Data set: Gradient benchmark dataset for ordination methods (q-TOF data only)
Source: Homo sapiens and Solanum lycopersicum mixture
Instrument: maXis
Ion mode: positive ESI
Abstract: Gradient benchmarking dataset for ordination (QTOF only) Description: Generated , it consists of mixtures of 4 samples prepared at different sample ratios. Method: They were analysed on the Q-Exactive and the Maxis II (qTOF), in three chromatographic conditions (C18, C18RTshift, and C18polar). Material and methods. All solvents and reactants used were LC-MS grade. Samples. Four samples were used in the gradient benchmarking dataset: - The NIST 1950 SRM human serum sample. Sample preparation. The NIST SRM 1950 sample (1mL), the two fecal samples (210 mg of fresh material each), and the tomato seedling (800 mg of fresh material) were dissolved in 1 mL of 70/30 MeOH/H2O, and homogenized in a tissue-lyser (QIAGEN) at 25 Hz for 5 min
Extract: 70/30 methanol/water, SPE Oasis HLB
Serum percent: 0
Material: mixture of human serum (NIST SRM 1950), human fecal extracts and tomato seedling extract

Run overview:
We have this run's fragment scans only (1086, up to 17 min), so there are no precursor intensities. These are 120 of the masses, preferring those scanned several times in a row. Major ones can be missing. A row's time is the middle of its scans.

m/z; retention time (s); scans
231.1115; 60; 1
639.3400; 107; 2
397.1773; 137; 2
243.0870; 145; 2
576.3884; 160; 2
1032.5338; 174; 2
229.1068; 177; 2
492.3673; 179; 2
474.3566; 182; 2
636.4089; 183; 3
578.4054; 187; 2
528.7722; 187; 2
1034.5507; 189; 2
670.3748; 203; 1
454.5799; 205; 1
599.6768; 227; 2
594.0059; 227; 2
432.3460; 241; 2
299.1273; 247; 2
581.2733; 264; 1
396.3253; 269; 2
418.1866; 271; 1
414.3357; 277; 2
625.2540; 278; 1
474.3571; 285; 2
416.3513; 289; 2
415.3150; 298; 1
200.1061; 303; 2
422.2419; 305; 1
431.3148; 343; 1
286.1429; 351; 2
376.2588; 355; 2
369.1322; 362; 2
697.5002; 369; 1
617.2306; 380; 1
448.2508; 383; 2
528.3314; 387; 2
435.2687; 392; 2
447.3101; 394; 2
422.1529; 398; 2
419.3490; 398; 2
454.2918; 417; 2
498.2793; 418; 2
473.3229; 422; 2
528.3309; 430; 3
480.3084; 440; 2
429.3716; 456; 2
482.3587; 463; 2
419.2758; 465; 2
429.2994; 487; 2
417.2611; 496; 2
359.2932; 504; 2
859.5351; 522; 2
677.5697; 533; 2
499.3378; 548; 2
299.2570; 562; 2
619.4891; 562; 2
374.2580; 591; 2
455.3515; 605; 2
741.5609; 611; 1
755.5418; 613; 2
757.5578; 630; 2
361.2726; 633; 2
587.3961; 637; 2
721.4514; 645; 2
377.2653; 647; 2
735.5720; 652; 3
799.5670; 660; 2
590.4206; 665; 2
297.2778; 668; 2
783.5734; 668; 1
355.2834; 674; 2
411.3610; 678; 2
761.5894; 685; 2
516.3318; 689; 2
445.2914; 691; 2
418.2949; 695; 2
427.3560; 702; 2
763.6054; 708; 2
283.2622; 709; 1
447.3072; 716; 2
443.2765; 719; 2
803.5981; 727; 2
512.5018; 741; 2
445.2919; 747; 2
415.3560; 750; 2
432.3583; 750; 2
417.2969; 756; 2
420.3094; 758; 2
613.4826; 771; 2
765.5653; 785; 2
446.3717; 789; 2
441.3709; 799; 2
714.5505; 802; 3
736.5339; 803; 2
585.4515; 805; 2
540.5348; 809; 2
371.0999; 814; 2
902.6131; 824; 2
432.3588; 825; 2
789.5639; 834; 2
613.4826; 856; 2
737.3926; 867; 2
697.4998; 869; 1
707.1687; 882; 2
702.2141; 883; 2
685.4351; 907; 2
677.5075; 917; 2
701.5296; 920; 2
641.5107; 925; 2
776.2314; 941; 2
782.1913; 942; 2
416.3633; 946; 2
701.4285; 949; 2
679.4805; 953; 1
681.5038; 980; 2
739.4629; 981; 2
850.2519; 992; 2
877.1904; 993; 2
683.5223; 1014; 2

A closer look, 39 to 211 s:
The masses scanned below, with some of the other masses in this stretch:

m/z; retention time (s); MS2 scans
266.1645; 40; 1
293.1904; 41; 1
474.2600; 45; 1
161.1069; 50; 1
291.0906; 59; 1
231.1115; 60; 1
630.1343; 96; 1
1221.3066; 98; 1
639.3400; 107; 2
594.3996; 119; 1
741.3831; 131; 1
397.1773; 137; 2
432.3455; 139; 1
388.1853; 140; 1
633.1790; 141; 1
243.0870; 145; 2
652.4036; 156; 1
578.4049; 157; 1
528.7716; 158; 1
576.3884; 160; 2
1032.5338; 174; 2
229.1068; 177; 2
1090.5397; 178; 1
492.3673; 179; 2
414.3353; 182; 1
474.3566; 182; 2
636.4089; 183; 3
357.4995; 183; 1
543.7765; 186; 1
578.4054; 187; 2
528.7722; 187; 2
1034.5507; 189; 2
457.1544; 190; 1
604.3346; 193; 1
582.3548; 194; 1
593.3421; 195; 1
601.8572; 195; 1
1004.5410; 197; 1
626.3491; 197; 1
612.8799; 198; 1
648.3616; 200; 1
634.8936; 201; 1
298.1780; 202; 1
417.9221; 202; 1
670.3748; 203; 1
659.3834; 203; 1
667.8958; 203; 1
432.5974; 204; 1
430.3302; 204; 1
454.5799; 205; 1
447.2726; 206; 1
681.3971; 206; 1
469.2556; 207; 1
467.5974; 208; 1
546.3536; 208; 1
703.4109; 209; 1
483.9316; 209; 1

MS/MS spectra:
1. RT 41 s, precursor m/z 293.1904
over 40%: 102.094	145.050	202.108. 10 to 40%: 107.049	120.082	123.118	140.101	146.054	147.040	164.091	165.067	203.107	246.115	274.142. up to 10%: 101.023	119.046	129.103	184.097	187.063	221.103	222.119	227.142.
Small ions: 107.049 C7H7O+.

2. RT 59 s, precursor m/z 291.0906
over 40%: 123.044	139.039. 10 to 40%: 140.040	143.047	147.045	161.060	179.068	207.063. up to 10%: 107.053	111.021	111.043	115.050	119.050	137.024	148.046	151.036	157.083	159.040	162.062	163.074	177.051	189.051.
Small ions: 139.039 C7H7O3+, 123.044 C7H7O2+.

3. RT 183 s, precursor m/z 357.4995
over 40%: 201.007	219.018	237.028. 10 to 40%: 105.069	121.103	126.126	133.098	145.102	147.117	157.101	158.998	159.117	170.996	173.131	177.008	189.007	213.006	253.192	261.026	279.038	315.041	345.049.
Small ions: 157.101 C12H13+, 147.117 C11H15+, 105.069 C8H9+.

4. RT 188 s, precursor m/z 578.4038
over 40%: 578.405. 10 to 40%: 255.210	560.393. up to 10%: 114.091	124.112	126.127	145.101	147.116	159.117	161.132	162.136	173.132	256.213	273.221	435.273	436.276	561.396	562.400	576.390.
Composition C33H56NO7+; not identified further. Estimated probability 1.00.
Peaks:
- 578.405 precursor
- 560.393 C33H54NO6+ loss of H2O
- 435.273 C25H39O6+
- 273.221 C19H29O+
- 255.210 C19H27+
- 173.132 C13H17+
- 161.132 C12H17+
- 159.117 C12H15+
- 147.116 C11H15+
- 145.101 C11H13+
- 126.127 C8H16N+
- 124.112 C8H14N+
- 114.091 C6H12NO+

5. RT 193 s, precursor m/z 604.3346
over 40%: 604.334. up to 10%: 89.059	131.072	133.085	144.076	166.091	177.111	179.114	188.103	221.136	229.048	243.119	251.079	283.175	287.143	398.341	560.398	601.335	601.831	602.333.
Small ions: 144.076 C5H10N3O2+, 89.059 C4H9O2+. Possible markers: 89.059 (polyethylene glycol unit).

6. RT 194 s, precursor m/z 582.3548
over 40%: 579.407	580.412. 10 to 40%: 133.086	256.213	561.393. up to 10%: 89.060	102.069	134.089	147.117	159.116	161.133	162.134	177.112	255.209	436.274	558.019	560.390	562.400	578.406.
Small ions: 161.133 C12H17+, 89.060 C4H9O2+.

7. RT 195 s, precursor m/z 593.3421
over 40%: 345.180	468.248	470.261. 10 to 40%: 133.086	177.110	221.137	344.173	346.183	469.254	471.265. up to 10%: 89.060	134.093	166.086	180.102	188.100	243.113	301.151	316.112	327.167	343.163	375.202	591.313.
Small ions: 133.086 C6H13O3+, 89.060 C4H9O2+. Possible markers: 133.086 (polyethylene glycol unit).

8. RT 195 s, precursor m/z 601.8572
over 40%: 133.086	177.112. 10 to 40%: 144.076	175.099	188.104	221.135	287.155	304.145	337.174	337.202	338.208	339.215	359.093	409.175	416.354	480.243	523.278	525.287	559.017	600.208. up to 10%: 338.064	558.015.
Small ions: 144.076 C5H10N3O2+, 133.086 C6H13O3+. Possible markers: 133.086 (polyethylene glycol unit).

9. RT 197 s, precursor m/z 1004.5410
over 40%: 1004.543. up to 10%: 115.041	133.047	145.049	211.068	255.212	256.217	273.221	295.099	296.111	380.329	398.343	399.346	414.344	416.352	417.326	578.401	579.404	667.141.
Ion C49H82NO20+, likely [M+H]+ of C49H81NO20; structure open. Estimated probability 0.74.
Peaks:
- 1004.543 precursor
- 416.352 C27H46NO2+
- 380.329 C27H42N+
- 295.099 C21H13NO+•
- 273.221 C19H29O+
- 145.049 C6H9O4+
- 115.041 C8H5N+•

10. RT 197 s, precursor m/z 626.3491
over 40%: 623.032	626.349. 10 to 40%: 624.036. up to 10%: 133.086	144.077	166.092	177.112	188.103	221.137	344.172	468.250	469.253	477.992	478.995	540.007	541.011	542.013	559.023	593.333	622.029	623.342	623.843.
Ion formula probably C32H52NO11+. This scan alone may not settle the call.

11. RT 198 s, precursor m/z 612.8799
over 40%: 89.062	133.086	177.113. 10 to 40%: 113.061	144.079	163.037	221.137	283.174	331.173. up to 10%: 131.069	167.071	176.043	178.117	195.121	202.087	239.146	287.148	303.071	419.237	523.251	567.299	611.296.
Small ions: 133.086 C6H13O3+. Possible markers: 133.086 (polyethylene glycol unit).

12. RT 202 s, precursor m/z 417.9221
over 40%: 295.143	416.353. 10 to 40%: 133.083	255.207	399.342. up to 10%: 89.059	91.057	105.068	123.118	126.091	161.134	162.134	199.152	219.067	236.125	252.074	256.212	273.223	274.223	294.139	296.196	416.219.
Small ions: 126.091 C7H12NO+, 89.059 C4H9O2+.

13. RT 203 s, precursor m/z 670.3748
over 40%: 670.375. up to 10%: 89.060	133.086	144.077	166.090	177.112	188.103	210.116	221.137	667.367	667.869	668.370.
Ion formula probably C32H57NNaO12+. Another ion of the same compound would help confirm this. Estimated probability 0.79.
Peaks:
- 221.137 C10H21O5+
- 177.112 C8H17O4+
- 133.086 C6H13O3+
- 89.060 C4H9O2+

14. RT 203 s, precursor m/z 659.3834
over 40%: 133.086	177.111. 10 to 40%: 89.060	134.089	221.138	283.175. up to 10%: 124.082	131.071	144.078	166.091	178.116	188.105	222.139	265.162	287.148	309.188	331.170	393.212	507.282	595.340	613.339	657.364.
Small ions: 133.086 C6H13O3+, 89.060 C4H9O2+. Possible markers: 133.086 (polyethylene glycol unit), 89.060 (polyethylene glycol unit).

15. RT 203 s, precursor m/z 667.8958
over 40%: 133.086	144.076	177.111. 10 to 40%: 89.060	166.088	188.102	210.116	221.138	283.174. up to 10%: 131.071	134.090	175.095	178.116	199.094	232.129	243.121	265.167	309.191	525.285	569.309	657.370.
Small ions: 144.076 C5H10N3O2+, 133.086 C6H13O3+, 89.060 C4H9O2+. Possible markers: 133.086 (polyethylene glycol unit), 89.060 (polyethylene glycol unit).

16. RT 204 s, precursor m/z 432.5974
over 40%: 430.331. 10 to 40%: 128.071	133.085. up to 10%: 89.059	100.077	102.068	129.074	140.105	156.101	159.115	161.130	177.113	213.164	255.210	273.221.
Small ions: 133.085 C6H13O3+, 128.071 C6H10NO2+, 89.059 C4H9O2+.

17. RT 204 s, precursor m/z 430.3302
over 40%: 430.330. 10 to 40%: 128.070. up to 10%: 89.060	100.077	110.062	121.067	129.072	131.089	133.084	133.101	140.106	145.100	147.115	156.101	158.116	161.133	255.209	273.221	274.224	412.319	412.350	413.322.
Ion C27H44NO3+, likely [M+H]+ of C27H43NO3; structure open. Estimated probability 0.83.
Peaks:
- 430.330 precursor
- 412.319 C27H42NO2+ loss of H2O
- 273.221 C19H29O+
- 161.133 C12H17+
- 158.116 C8H16NO2+
- 156.101 C8H14NO2+
- 140.106 C8H14NO+
- 133.101 C10H13+
- 128.070 C6H10NO2+

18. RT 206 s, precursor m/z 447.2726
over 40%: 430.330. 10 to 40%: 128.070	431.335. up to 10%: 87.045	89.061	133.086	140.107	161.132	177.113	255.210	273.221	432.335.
Small ions: 133.086 C6H13O3+, 128.070 C6H10NO2+.

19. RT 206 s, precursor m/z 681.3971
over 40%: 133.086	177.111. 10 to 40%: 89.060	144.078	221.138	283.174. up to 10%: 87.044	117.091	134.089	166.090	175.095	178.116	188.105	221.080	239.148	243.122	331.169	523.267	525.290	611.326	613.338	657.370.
Small ions: 133.086 C6H13O3+, 89.060 C4H9O2+, 87.044 C4H7O2+. Possible markers: 133.086 (polyethylene glycol unit), 89.060 (polyethylene glycol unit).

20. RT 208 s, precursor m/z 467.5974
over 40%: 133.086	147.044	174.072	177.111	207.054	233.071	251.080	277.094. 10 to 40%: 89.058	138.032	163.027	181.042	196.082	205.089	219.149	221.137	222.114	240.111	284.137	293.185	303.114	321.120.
Small ions: 133.086 C6H13O3+. Possible markers: 133.086 (polyethylene glycol unit).

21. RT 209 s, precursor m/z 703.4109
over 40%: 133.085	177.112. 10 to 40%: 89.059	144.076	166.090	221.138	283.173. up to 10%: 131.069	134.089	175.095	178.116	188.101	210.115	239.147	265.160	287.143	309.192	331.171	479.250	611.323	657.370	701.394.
Small ions: 144.076 C5H10N3O2+, 133.085 C6H13O3+, 89.059 C4H9O2+. Possible markers: 133.085 (polyethylene glycol unit), 89.059 (polyethylene glycol unit).

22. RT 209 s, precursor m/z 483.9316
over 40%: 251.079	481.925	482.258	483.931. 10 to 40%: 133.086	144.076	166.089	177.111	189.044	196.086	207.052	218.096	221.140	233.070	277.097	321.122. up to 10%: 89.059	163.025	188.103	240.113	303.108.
Small ions: 144.076 C5H10N3O2+, 133.086 C6H13O3+, 89.059 C4H9O2+. Possible markers: 133.086 (polyethylene glycol unit).

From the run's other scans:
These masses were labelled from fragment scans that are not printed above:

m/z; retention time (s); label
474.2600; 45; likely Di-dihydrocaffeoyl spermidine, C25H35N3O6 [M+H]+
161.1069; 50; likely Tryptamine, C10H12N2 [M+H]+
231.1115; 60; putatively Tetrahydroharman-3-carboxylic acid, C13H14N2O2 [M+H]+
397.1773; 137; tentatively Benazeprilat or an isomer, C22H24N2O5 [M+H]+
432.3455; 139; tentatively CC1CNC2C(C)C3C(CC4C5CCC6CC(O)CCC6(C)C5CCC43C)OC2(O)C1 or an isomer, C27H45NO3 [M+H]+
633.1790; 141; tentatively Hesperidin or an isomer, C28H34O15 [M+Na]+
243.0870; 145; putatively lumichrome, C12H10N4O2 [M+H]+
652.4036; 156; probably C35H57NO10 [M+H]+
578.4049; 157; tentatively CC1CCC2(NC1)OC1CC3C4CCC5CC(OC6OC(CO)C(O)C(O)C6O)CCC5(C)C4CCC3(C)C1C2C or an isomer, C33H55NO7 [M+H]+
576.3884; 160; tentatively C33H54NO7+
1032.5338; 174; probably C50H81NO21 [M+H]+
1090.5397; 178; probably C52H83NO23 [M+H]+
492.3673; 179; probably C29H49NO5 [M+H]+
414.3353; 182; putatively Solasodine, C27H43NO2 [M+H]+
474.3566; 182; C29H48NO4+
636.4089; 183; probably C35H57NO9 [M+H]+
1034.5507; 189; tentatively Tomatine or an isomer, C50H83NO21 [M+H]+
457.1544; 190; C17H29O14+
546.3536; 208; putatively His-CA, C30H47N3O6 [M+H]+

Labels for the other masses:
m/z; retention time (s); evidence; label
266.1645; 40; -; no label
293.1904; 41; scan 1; no label
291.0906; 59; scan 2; no label
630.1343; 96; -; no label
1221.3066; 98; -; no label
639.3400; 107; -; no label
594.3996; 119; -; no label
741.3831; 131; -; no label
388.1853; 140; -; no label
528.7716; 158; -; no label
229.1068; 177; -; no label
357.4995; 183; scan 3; no label
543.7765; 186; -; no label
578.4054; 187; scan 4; C33H56NO7+
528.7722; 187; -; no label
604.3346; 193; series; probably an ethoxylated polymer, one of a series with steps of C2H4O
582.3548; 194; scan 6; no label
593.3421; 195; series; probably an ethoxylated polymer, one of a series with steps of C2H4O
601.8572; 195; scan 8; no label
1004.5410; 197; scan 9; probably C49H81NO20 [M+H]+
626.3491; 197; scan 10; tentatively C32H52NO11+, in a PEG-type series, so probably a contaminant
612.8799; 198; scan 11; no label
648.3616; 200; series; probably an ethoxylated polymer, one of a series with steps of C2H4O
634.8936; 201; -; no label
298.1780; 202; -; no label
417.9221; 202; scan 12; no label
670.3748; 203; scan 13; tentatively C32H57NNaO12+, in a PEG-type series, so probably a contaminant
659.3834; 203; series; probably an ethoxylated polymer, one of a series with steps of C2H4O
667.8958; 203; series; probably an ethoxylated polymer, one of a series with steps of C2H4O
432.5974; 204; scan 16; no label
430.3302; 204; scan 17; probably C27H43NO3 [M+H]+
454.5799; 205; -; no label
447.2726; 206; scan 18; no label
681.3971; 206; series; probably an ethoxylated polymer, one of a series with steps of C2H4O
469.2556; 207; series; probably an ethoxylated polymer, one of a series with steps of C2H4O
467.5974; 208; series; probably an ethoxylated polymer, one of a series with steps of C2H4O
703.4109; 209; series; probably an ethoxylated polymer, one of a series with steps of C2H4O
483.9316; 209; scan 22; no label